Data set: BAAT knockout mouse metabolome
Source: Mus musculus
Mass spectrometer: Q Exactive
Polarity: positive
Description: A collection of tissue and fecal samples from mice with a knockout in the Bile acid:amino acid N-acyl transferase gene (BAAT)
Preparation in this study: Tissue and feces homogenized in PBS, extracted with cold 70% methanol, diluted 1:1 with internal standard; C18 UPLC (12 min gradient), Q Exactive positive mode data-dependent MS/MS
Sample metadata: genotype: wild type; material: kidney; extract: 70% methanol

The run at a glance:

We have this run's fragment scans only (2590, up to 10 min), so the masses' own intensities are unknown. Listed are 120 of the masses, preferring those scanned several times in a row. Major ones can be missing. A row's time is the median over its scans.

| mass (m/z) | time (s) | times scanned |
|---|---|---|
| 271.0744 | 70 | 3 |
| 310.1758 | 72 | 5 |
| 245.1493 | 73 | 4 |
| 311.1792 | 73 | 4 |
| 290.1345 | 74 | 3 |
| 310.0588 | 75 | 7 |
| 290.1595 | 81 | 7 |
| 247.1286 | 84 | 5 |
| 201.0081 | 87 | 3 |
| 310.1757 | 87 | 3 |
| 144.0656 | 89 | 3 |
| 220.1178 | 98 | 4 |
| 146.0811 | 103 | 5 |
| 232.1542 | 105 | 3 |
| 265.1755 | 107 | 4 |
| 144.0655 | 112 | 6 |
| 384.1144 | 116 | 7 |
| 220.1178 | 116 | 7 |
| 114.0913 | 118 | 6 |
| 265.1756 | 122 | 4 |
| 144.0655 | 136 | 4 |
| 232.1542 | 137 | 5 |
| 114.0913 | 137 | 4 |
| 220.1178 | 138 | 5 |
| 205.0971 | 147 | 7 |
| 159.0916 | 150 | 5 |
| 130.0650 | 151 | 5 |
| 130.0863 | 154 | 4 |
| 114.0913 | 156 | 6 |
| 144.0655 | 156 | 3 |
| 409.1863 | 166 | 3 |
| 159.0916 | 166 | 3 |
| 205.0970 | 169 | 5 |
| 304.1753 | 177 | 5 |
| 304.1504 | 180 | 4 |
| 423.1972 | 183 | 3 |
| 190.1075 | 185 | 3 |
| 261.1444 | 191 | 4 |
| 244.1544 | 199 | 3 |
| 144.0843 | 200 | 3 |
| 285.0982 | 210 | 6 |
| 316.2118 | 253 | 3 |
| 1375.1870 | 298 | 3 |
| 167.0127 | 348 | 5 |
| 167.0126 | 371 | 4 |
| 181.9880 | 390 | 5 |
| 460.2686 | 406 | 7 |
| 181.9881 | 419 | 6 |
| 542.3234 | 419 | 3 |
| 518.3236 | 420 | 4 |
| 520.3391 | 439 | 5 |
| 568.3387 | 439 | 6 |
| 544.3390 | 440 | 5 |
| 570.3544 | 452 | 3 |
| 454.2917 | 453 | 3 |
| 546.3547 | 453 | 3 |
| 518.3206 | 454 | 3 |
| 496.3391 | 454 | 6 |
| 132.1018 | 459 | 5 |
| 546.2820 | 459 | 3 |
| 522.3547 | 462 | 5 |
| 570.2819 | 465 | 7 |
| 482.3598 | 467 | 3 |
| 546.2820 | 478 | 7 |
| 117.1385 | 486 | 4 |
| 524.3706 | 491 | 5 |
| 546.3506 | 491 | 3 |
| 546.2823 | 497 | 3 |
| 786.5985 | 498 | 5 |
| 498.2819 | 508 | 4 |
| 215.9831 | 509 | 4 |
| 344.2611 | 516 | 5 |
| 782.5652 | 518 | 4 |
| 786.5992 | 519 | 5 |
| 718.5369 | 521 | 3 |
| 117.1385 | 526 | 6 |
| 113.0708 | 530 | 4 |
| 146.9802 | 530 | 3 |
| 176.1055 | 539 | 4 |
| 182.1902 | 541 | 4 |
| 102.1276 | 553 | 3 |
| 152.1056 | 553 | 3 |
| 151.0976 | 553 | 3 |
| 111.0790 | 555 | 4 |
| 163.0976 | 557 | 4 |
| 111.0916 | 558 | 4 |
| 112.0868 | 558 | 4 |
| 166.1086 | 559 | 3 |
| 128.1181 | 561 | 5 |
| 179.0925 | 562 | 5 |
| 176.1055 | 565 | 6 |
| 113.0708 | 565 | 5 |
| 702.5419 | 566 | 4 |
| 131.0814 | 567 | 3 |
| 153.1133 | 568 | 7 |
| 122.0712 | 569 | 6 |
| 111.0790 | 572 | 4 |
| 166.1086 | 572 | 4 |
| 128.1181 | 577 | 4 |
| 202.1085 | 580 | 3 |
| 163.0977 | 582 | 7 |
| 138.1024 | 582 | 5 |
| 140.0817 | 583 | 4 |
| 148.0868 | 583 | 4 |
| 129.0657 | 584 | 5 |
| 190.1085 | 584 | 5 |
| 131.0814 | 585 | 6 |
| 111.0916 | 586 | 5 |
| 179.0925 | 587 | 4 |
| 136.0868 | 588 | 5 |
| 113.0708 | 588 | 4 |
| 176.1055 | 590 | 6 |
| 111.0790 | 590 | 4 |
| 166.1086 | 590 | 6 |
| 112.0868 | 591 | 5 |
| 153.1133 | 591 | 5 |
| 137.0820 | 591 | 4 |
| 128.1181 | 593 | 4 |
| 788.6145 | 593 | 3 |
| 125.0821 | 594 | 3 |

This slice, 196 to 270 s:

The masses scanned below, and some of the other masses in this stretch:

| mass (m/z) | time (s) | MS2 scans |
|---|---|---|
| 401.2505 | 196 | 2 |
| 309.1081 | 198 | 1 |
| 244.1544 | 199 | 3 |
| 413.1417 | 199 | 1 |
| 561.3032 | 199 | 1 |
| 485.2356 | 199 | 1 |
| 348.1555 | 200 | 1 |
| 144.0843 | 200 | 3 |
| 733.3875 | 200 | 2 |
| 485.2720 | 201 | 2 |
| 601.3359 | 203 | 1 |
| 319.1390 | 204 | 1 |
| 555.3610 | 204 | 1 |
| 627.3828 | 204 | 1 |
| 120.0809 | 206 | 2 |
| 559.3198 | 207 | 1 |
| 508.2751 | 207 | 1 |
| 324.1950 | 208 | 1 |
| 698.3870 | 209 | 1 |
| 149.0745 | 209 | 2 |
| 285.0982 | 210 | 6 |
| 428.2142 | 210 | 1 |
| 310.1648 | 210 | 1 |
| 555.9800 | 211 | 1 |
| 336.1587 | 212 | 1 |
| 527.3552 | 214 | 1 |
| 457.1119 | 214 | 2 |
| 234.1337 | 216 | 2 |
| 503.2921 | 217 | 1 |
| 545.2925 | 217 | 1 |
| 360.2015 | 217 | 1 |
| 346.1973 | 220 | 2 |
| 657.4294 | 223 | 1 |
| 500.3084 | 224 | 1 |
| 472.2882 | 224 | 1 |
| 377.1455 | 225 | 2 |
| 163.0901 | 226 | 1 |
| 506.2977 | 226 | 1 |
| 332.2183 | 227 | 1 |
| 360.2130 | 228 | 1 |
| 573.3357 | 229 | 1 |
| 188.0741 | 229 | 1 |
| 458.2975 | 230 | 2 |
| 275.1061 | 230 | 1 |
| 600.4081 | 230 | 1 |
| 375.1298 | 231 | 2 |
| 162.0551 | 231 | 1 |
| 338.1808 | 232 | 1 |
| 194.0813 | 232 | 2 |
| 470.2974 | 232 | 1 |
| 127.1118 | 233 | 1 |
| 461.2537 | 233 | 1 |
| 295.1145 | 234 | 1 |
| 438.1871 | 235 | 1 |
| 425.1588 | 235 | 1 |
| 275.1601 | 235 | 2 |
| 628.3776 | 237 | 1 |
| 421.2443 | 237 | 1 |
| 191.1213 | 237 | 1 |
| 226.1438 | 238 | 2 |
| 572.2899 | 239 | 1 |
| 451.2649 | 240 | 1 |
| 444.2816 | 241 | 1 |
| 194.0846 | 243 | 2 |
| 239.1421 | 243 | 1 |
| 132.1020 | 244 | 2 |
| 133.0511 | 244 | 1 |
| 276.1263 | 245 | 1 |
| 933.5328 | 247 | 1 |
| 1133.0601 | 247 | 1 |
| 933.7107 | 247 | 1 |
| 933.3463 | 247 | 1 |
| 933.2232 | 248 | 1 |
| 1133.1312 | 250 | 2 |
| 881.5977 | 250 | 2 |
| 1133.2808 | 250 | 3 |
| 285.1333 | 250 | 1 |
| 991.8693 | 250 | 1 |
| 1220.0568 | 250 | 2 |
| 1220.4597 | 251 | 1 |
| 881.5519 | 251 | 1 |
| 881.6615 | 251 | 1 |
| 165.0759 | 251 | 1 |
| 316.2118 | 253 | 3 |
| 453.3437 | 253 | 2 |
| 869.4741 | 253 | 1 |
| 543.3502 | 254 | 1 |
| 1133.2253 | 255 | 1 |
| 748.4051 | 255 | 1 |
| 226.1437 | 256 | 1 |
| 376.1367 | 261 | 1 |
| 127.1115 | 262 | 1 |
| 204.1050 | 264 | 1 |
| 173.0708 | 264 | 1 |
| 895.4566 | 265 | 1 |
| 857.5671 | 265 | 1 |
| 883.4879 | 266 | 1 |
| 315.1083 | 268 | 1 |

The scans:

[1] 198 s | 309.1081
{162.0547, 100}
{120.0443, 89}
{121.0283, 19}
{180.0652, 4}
Likely 2-[(4-acetamidobenzoyl)amino]pentanedioic acid, CC(=O)Nc1ccc(C(=O)NC(CCC(=O)O)C(=O)O)cc1 (C14H16N2O6, [M+H]+). Confidence 0.75.
Assigned peaks: m/z 120.0443 C7H6NO+ | m/z 121.0283 C7H5O2+ | m/z 162.0547 C9H8NO2+ | m/z 180.0652 C9H10NO3+
Possible structures for C14H16N2O6 [M+H]+ (probability): 2-[(4-acetamidobenzoyl)amino]pentanedioic acid, CC(=O)Nc1ccc(C(=O)NC(CCC(=O)O)C(=O)O)cc1: 0.75 | not listed: 0.25

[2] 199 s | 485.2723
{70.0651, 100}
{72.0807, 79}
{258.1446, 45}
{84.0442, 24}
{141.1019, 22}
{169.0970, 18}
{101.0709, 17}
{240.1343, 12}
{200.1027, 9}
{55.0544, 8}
Ion C21H37N6O7+, likely [M+H]+ of C21H36N6O7; structure open. Confidence 0.85.
Assigned peaks: m/z 55.0544 C4H7+ | m/z 70.0651 C4H8N+ | m/z 72.0807 C4H10N+ | m/z 84.0442 C4H6NO+ | m/z 101.0709 C4H9N2O+ | m/z 141.1019 C7H13N2O+ | m/z 169.0970 C8H13N2O2+ | m/z 200.1027 C8H14N3O3+ | m/z 240.1343 C11H18N3O3+ | m/z 258.1446 C11H20N3O4+
Possible structures for C21H36N6O7 [M+H]+ (probability): CC(NC(=O)C(C)NC(=O)C1CCCN1C(=O)C(CCC(N)=O)NC(=O)C(N)C(C)C)C(=O)O (in silico): 0.18 | not listed: 0.82

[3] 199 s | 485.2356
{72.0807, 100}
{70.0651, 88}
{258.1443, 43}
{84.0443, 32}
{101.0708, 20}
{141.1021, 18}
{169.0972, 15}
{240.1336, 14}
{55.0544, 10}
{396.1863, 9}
Best ion formula, uncertain: C23H34N4NaO6+. Another ion of the same compound would help confirm this. Confidence 0.55.
Assigned peaks: m/z 55.0544 C4H7+ | m/z 70.0651 C4H8N+ | m/z 72.0807 C4H10N+ | m/z 84.0443 C4H6NO+ | m/z 101.0708 C4H9N2O+ | m/z 141.1021 C7H13N2O+ | m/z 169.0972 C8H13N2O2+ | m/z 240.1336 C11H18N3O3+ | m/z 258.1443 C11H20N3O4+

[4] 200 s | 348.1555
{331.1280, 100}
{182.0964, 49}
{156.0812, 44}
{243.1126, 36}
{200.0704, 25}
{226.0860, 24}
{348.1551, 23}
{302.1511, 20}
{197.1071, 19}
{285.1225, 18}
Losses from the precursor: NH3 to 331.1280, CH2O2 to 302.1511.

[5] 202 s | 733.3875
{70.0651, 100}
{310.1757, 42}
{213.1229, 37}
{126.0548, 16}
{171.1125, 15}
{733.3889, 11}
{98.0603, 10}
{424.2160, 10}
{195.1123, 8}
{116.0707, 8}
Best ion formula, uncertain: C34H53N8O10+. Confidence 0.52.
Assigned peaks: m/z 70.0651 C4H8N+ | m/z 98.0603 C5H8NO+ | m/z 116.0707 C5H10NO2+ | m/z 126.0548 C6H8NO2+ | m/z 171.1125 C8H15N2O2+ | m/z 195.1123 C10H15N2O2+ | m/z 213.1229 C10H17N2O3+ | m/z 310.1757 C15H24N3O4+ | m/z 733.3889 C34H53N8O10+ (precursor)

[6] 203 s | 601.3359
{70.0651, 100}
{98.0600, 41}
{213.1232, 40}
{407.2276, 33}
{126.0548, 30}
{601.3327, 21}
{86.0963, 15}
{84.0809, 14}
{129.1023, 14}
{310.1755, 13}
Likely O=C(O)C1CCCN1C(=O)C1CCCN1C(=O)C1CCCN1C(=O)C1CCCN1C(=O)C1CCCN1C(=O)C1CCCN1 or a close isomer (C30H44N6O7, [M+H]+). Confidence 0.74.
Assigned peaks: m/z 70.0651 C4H8N+ | m/z 84.0809 C5H10N+ | m/z 86.0963 C5H12N+ | m/z 98.0600 C5H8NO+ | m/z 126.0548 C6H8NO2+ | m/z 129.1023 C6H13N2O+ | m/z 213.1232 C10H17N2O3+ | m/z 310.1755 C15H24N3O4+ | m/z 407.2276 C20H31N4O5+ | m/z 601.3327 C30H45N6O7+ (precursor)

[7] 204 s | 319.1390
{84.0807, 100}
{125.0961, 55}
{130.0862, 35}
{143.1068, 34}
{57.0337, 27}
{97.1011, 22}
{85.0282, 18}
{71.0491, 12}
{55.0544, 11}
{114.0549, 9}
Losses from the precursor: C6H8O6 to 143.1068. By mass alone: 143.1068 C8H15O2+, 130.0862 C6H12NO2+, 125.0961 C8H13O+, 114.0549 C5H8NO2+, 97.1011 C7H13+, 85.0282 C4H5O2+, 84.0807 C5H10N+, 71.0491 C4H7O+, 57.0337 C3H5O+, 55.0544 C4H7+. Commonly read as 84.0807 (lysine or pipecolate immonium), though other structures fit.

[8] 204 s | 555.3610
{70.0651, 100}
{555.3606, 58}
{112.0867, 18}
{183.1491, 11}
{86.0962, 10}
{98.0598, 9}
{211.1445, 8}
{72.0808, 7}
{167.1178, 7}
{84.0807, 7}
Ion C25H47N8O6+, likely [M+H]+ of C25H46N8O6; structure open. Confidence 0.77.
Assigned peaks: m/z 70.0651 C4H8N+ | m/z 72.0808 C4H10N+ | m/z 84.0807 C5H10N+ | m/z 86.0962 C5H12N+ | m/z 98.0598 C5H8NO+ | m/z 112.0867 C5H10N3+ | m/z 167.1178 C9H15N2O+ | m/z 183.1491 C10H19N2O+ | m/z 211.1445 C11H19N2O2+ | m/z 555.3606 C25H47N8O6+ (precursor)

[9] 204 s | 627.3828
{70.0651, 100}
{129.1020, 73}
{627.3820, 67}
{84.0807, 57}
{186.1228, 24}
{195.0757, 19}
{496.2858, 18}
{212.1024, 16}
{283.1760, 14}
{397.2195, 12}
Ion C28H51N8O8+, likely [M+H]+ of C28H50N8O8; structure open. Confidence 0.80.
Assigned peaks: m/z 70.0651 C4H8N+ | m/z 84.0807 C5H10N+ | m/z 129.1020 C6H13N2O+ | m/z 186.1228 C8H16N3O2+ | m/z 195.0757 C9H11N2O3+ | m/z 212.1024 C9H14N3O3+ | m/z 283.1760 C13H23N4O3+ | m/z 397.2195 C17H29N6O5+ | m/z 496.2858 C22H38N7O6+ | m/z 627.3820 C28H51N8O8+ (precursor)

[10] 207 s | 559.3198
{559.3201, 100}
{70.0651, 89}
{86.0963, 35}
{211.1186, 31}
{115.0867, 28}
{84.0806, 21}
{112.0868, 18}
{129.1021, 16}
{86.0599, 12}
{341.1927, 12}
By mass alone: 129.1021 C6H13N2O+, 115.0867 C5H11N2O+, 112.0868 C5H10N3+, 86.0963 C5H12N+, 86.0599 C4H8NO+, 84.0806 C5H10N+, 70.0651 C4H8N+. Commonly read as 86.0963 (leucine or isoleucine immonium), 84.0806 (lysine or pipecolate immonium), 70.0651 (proline immonium), though other structures fit.

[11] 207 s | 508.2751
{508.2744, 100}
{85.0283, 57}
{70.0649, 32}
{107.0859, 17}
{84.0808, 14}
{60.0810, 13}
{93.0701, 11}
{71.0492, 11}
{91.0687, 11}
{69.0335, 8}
Tentative formulas, best first: C23H42NO11+, score 0.81. Under C23H42NO11+: assigned ions: 107.0859 C8H11+, 93.0701 C7H9+, 85.0283 C4H5O2+, 71.0492 C4H7O+, 69.0335 C4H5O+.

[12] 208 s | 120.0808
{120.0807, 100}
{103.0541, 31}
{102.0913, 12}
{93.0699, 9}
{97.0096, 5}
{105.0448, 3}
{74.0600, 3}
Composition C8H10N+; not identified further. This scan alone may not settle the call. Confidence 0.94.
Assigned peaks: m/z 93.0699 C7H9+ (loss of HCN) | m/z 103.0541 C8H7+ (loss of NH3) | m/z 120.0807 C8H10N+ (precursor)

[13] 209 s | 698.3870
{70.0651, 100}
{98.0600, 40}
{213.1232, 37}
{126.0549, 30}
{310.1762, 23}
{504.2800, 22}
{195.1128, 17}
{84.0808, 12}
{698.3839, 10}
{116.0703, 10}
Likely O=C(O)C1CCCN1C(=O)C1CCCN1C(=O)C1CCCN1C(=O)C1CCCN1C(=O)C1CCCN1C(=O)C1CCCN1C(=O)C1CCCN1 or a close isomer (C35H51N7O8, [M+H]+). Confidence 0.72. Likely class: Carboxylic acids and derivatives.
Assigned peaks: m/z 70.0651 C4H8N+ | m/z 84.0808 C5H10N+ | m/z 98.0600 C5H8NO+ | m/z 116.0703 C5H10NO2+ | m/z 126.0549 C6H8NO2+ | m/z 195.1128 C10H15N2O2+ | m/z 213.1232 C10H17N2O3+ | m/z 504.2800 C25H38N5O6+ | m/z 698.3839 C35H52N7O8+ (precursor)

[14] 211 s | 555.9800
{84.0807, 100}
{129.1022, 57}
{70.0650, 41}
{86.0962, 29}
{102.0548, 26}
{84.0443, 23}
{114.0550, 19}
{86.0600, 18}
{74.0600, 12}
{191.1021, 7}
By mass alone: 129.1022 C6H13N2O+, 114.0550 C5H8NO2+, 102.0548 C4H8NO2+, 86.0962 C5H12N+, 86.0600 C4H8NO+, 84.0807 C5H10N+, 84.0443 C4H6NO+, 74.0600 C3H8NO+, 70.0650 C4H8N+. Commonly read as 86.0962 (leucine or isoleucine immonium), 84.0807 (lysine or pipecolate immonium), 84.0443 (glutamate or glutamine fragment), though other structures fit.

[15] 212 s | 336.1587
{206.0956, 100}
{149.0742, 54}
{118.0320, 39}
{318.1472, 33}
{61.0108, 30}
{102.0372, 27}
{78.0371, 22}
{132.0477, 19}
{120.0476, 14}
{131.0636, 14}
Losses from the precursor: H2O to 318.1472. Tentative formulas, best first: C13H26N3O5S+, score 0.65. If right, neutral C13H25N3O5S, [M+H]+. Under C13H26N3O5S+: assigned product ions: 318.1472 C13H24N3O4S+, 206.0956 C7H16N3O2S+, 149.0742 C5H13N2OS+, 132.0477 C5H10NOS+, 131.0636 C5H11N2S+, 120.0476 C4H10NOS+, 118.0320 C4H8NOS+, 102.0372 C4H8NS+, 78.0371 C2H8NS+, 61.0108 C2H5S+.

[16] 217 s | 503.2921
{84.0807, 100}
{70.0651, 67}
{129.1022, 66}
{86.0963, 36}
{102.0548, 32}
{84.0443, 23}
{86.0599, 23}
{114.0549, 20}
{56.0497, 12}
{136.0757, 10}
By mass alone: 136.0757 C8H10NO+, 129.1022 C6H13N2O+, 114.0549 C5H8NO2+, 102.0548 C4H8NO2+, 86.0963 C5H12N+, 86.0599 C4H8NO+, 84.0807 C5H10N+, 84.0443 C4H6NO+, 70.0651 C4H8N+, 56.0497 C3H6N+. Commonly read as 86.0963 (leucine or isoleucine immonium), 84.0807 (lysine or pipecolate immonium), 84.0443 (glutamate or glutamine fragment), though other structures fit. Tentative formulas, best first: C28H43N2O4S+, score 0.09.

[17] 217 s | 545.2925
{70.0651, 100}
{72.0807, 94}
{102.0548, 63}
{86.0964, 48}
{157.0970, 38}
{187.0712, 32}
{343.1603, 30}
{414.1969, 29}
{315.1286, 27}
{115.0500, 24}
Ion C23H41N6O9+, likely [M+H]+ of C23H40N6O9; structure open. Confidence 0.70.
Assigned peaks: m/z 70.0651 C4H8N+ | m/z 72.0807 C4H10N+ | m/z 86.0964 C5H12N+ | m/z 102.0548 C4H8NO2+ | m/z 115.0500 C4H7N2O2+ | m/z 157.0970 C7H13N2O2+ | m/z 187.0712 C7H11N2O4+ | m/z 315.1286 C12H19N4O6+ | m/z 343.1603 C14H23N4O6+ | m/z 414.1969 C17H28N5O7+

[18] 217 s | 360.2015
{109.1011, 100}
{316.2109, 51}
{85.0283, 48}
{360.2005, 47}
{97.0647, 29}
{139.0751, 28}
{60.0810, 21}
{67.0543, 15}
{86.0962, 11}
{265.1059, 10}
Tentatively the lipid CAR 10:2;O3 (C17H29NO7, [M+H]+). Confidence 0.59.
Assigned peaks: m/z 60.0810 C3H10N+ | m/z 67.0543 C5H7+ | m/z 85.0283 C4H5O2+ | m/z 86.0962 C5H12N+ | m/z 97.0647 C6H9O+ | m/z 109.1011 C8H13+ | m/z 139.0751 C8H11O2+ | m/z 265.1059 C14H17O5+ | m/z 316.2109 C16H30NO5+ (loss of CO2) | m/z 360.2005 C17H30NO7+ (precursor)

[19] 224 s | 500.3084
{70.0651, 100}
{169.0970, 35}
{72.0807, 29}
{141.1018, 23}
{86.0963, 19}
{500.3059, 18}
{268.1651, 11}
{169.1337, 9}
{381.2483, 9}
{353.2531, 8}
By mass alone: 169.1337 C9H17N2O+, 169.0970 C8H13N2O2+, 141.1018 C7H13N2O+, 86.0963 C5H12N+, 72.0807 C4H10N+, 70.0651 C4H8N+. Commonly read as 86.0963 (leucine or isoleucine immonium), 70.0651 (proline immonium), though other structures fit.

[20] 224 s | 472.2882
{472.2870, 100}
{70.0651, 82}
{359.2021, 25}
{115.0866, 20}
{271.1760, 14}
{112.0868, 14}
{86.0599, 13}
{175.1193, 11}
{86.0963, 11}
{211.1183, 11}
By mass alone: 115.0866 C5H11N2O+, 112.0868 C5H10N3+, 86.0963 C5H12N+, 86.0599 C4H8NO+, 70.0651 C4H8N+. Commonly read as 70.0651 (proline immonium), though other structures fit. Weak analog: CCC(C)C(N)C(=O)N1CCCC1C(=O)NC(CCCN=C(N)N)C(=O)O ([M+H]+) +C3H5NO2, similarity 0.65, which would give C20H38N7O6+.

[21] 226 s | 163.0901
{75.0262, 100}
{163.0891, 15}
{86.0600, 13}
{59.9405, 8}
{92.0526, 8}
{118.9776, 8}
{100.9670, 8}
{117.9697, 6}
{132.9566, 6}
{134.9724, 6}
By mass alone: 86.0600 C4H8NO+. Tentative formulas, best first: C6H15N2OS+, score 0.26.

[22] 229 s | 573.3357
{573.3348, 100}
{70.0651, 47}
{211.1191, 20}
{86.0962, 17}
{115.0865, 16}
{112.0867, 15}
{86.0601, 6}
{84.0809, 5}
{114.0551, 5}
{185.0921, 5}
By mass alone: 115.0865 C5H11N2O+, 114.0551 C5H8NO2+, 112.0867 C5H10N3+, 86.0962 C5H12N+, 86.0601 C4H8NO+, 84.0809 C5H10N+, 70.0651 C4H8N+. Commonly read as 86.0962 (leucine or isoleucine immonium), 70.0651 (proline immonium), though other structures fit.

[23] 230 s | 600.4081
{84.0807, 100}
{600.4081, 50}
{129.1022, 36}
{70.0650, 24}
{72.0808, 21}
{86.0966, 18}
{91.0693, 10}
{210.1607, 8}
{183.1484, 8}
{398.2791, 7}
Ion C28H54N7O7+, likely [M+H]+ of C28H53N7O7; structure open. Confidence 0.80.
Assigned peaks: m/z 70.0650 C4H8N+ | m/z 72.0808 C4H10N+ | m/z 84.0807 C5H10N+ | m/z 86.0966 C5H12N+ | m/z 129.1022 C6H13N2O+ | m/z 183.1484 C10H19N2O+ | m/z 210.1607 C11H20N3O+ | m/z 600.4081 C28H54N7O7+ (precursor)

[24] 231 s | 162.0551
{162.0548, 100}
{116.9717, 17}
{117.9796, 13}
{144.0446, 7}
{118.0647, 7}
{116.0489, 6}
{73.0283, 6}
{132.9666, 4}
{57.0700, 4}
Best ion formula, uncertain: C9H8NO2+.

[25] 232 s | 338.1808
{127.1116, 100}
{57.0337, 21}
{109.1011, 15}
Ion C14H28NO8+, likely [M+NH4]+ of C14H24O8; structure open. Confidence 0.88.
Assigned peaks: m/z 57.0337 C3H5O+ | m/z 109.1011 C8H13+ | m/z 127.1116 C8H15O+

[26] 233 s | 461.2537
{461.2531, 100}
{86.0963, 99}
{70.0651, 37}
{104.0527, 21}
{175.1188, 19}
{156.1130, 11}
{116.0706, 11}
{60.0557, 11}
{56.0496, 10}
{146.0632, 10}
Ion C19H37N6O5S+, likely [M+H]+ of C19H36N6O5S; structure open. Confidence 0.84. Likely class: Polypeptides.
Assigned peaks: m/z 56.0496 C3H6N+ | m/z 70.0651 C4H8N+ | m/z 86.0963 C5H12N+ | m/z 104.0527 C4H10NS+ | m/z 116.0706 C5H10NO2+ | m/z 146.0632 C6H12NOS+ | m/z 156.1130 C7H14N3O+ | m/z 175.1188 C6H15N4O2+ | m/z 461.2531 C19H37N6O5S+ (precursor)

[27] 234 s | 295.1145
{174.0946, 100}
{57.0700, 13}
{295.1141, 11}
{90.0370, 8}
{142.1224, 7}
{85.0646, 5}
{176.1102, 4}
Best ion formula, uncertain: C13H20NaO6+. Another ion of the same compound would help confirm this. Some main peaks are unassigned, so the spectrum may be mixed.

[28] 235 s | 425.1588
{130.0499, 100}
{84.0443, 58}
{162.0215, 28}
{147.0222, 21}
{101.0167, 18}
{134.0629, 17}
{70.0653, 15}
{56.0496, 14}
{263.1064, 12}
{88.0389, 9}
Losses from the precursor: C6H10O5 to 263.1064. By mass alone: 130.0499 C5H8NO3+, 88.0389 C3H6NO2+, 84.0443 C4H6NO+, 70.0653 C4H8N+, 56.0496 C3H6N+. Commonly read as 84.0443 (glutamate or glutamine fragment), though other structures fit. Tentative formulas, best first: C16H29N2O9S+, score 0.20.

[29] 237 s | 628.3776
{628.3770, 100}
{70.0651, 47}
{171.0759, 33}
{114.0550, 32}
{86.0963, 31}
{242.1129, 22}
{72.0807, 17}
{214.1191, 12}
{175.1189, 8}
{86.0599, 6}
By mass alone: 171.0759 C7H11N2O3+, 114.0550 C5H8NO2+, 86.0963 C5H12N+, 86.0599 C4H8NO+, 72.0807 C4H10N+, 70.0651 C4H8N+. Commonly read as 86.0963 (leucine or isoleucine immonium), 70.0651 (proline immonium), though other structures fit.

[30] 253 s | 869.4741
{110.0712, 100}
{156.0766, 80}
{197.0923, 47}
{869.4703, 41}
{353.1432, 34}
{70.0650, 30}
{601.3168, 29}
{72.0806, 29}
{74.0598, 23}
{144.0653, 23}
By mass alone: 156.0766 C6H10N3O2+, 144.0653 C6H10NO3+, 110.0712 C5H8N3+, 74.0598 C3H8NO+, 72.0806 C4H10N+, 70.0650 C4H8N+. Commonly read as 110.0712 (histidine immonium), 70.0650 (proline immonium), though other structures fit.

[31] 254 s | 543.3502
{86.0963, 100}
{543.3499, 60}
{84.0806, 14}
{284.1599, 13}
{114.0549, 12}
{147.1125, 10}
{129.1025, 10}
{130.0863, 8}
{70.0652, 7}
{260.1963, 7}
Best ion formula, uncertain: C25H47N6O7+. Confidence 0.60.
Assigned peaks: m/z 70.0652 C4H8N+ | m/z 84.0806 C5H10N+ | m/z 86.0963 C5H12N+ | m/z 114.0549 C5H8NO2+ | m/z 129.1025 C6H13N2O+ | m/z 130.0863 C6H12NO2+ | m/z 147.1125 C6H15N2O2+ | m/z 260.1963 C12H26N3O3+ | m/z 284.1599 C13H22N3O4+ | m/z 543.3499 C25H47N6O7+ (precursor)

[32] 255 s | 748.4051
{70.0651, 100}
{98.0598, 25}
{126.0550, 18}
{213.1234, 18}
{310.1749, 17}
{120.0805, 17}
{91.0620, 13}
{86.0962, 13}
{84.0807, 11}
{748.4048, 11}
By mass alone: 126.0550 C6H8NO2+, 120.0805 C8H10N+, 98.0598 C5H8NO+, 86.0962 C5H12N+, 84.0807 C5H10N+, 70.0651 C4H8N+. Commonly read as 120.0805 (phenylalanine immonium), 70.0651 (proline immonium), though other structures fit.

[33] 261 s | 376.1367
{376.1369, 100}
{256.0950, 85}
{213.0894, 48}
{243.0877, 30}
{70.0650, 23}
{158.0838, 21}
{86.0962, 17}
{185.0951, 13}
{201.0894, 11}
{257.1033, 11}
By mass alone: 86.0962 C5H12N+, 70.0650 C4H8N+. Commonly read as 86.0962 (leucine or isoleucine immonium), 70.0650 (proline immonium), though other structures fit. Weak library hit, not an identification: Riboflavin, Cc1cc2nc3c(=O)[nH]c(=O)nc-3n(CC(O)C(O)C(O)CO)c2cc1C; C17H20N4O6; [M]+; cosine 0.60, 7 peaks.

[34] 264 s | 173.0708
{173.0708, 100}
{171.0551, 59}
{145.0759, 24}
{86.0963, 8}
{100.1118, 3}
Composition C10H9N2O+; not identified further.

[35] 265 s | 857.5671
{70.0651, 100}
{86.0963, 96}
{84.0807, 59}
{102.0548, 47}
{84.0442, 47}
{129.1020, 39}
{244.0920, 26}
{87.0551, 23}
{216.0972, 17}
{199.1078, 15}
By mass alone: 129.1020 C6H13N2O+, 102.0548 C4H8NO2+, 87.0551 C3H7N2O+, 86.0963 C5H12N+, 84.0807 C5H10N+, 84.0442 C4H6NO+, 70.0651 C4H8N+. Commonly read as 86.0963 (leucine or isoleucine immonium), 84.0807 (lysine or pipecolate immonium), 84.0442 (glutamate or glutamine fragment), though other structures fit.

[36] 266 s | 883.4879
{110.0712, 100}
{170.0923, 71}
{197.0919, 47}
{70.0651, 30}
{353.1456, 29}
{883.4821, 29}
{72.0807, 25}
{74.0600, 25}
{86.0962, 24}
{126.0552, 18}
By mass alone: 170.0923 C7H12N3O2+, 126.0552 C6H8NO2+, 110.0712 C5H8N3+, 86.0962 C5H12N+, 74.0600 C3H8NO+, 72.0807 C4H10N+, 70.0651 C4H8N+. Commonly read as 110.0712 (histidine immonium), 86.0962 (leucine or isoleucine immonium), 70.0651 (proline immonium), though other structures fit.

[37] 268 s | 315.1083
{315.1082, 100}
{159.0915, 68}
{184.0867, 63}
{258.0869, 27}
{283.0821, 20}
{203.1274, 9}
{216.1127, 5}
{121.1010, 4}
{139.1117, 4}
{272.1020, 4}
Best ion formula, uncertain: C15H15N4O4+. Confidence 0.60.
Assigned peaks: m/z 159.0915 C10H11N2+ | m/z 184.0867 C11H10N3+ | m/z 216.1127 C12H14N3O+ (loss of C3HNO3) | m/z 258.0869 C13H12N3O3+ (loss of C2H3NO) | m/z 272.1020 C14H14N3O3+ (loss of HNCO) | m/z 283.0821 C14H11N4O3+ (loss of CH4O) | m/z 315.1082 C15H15N4O4+ (precursor)

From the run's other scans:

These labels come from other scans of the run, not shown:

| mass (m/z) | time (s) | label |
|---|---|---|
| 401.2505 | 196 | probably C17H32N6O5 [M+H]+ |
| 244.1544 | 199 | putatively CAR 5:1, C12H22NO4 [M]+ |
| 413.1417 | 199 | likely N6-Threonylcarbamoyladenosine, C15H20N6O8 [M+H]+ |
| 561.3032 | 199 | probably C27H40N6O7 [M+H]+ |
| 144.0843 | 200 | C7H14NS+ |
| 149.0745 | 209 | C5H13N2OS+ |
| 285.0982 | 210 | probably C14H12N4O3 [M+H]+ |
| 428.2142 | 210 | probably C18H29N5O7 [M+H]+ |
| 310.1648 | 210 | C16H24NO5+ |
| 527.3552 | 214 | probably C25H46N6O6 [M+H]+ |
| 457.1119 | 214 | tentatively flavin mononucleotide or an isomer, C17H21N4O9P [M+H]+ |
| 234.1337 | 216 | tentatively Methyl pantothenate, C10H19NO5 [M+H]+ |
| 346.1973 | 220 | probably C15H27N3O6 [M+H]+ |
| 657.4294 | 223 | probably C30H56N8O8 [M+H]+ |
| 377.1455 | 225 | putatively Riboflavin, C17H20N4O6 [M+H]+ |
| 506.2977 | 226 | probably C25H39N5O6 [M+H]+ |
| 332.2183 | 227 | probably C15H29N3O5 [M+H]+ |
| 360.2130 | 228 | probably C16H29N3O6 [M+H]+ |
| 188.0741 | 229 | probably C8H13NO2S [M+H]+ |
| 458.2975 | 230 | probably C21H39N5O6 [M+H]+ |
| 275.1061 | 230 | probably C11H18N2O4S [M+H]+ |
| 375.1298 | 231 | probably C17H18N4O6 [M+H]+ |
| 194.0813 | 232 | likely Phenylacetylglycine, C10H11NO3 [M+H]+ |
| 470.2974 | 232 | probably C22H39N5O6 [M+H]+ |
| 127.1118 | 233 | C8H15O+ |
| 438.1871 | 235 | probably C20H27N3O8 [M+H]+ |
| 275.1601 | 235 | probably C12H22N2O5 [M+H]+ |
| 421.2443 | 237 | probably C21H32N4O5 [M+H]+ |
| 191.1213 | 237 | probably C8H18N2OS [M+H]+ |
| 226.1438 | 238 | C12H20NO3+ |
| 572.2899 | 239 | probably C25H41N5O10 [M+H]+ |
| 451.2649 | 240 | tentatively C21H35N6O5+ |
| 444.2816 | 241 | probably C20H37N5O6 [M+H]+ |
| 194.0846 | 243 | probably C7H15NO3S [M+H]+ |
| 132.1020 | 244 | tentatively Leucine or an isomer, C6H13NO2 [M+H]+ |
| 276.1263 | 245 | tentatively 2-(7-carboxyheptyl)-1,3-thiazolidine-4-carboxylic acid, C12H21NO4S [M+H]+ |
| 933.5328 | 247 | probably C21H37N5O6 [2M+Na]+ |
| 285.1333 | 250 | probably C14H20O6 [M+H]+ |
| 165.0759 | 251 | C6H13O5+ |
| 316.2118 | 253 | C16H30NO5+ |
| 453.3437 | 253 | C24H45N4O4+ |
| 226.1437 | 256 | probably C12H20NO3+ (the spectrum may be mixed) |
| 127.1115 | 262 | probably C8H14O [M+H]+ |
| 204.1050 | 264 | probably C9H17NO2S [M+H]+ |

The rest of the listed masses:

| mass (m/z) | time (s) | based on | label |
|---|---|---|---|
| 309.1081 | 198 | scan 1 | likely 2-[(4-acetamidobenzoyl)amino]pentanedioic acid, C14H16N2O6 [M+H]+ |
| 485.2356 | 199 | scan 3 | tentatively C23H34N4NaO6+ |
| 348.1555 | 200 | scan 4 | no label |
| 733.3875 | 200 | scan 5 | tentatively C34H53N8O10+ |
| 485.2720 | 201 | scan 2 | probably C21H36N6O7 [M+H]+ |
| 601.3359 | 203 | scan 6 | likely O=C(O)C1CCCN1C(=O)C1CCCN1C(=O)C1CCCN1C(=O)C1CCCN1C(=O)C1CCCN1C(=O)C1CCCN1 or an isomer, C30H44N6O7 [M+H]+, usually a lab contaminant |
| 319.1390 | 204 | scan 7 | no label |
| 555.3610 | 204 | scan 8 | probably C25H46N8O6 [M+H]+ |
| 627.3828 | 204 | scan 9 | probably C28H50N8O8 [M+H]+ |
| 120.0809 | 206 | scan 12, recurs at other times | probably C8H10N+ (perhaps background, or a peak's tail) |
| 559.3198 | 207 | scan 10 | no label |
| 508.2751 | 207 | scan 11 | no label |
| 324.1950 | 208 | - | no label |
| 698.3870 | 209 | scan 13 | likely O=C(O)C1CCCN1C(=O)C1CCCN1C(=O)C1CCCN1C(=O)C1CCCN1C(=O)C1CCCN1C(=O)C1CCCN1C(=O)C1CCCN1 or an isomer, C35H51N7O8 [M+H]+ |
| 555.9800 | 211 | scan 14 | no label |
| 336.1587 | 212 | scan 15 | no label |
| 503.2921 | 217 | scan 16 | no label |
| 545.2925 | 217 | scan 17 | probably C23H40N6O9 [M+H]+ |
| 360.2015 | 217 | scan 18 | tentatively CAR 10:2;O3, C17H29NO7 [M+H]+ |
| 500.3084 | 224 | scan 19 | no label |
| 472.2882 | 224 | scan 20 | no label |
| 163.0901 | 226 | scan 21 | no label |
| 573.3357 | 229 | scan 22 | no label |
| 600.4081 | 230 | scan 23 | probably C28H53N7O7 [M+H]+ |
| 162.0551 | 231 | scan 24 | tentatively C9H8NO2+ |
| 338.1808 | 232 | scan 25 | probably C14H24O8 [M+NH4]+ |
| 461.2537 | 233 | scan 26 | probably C19H36N6O5S [M+H]+ |
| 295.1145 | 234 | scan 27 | tentatively C13H20NaO6+ (the spectrum may be mixed) |
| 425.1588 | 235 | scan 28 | no label |
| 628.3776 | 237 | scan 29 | no label |
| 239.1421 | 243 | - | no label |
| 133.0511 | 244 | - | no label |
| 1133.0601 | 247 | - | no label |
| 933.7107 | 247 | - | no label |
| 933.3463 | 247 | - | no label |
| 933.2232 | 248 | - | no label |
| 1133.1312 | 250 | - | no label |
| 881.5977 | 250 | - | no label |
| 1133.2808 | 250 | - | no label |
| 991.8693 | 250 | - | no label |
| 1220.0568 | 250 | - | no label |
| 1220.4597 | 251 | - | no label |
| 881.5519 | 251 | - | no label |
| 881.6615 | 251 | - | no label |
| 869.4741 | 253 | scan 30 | no label |
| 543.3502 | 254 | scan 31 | tentatively C25H47N6O7+ |
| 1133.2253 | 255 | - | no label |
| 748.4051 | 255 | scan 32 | no label |
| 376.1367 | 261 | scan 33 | no label |
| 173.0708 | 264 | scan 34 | probably C10H9N2O+ |
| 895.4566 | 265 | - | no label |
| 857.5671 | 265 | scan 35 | no label |
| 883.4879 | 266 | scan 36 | no label |
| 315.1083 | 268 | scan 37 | tentatively C15H15N4O4+ |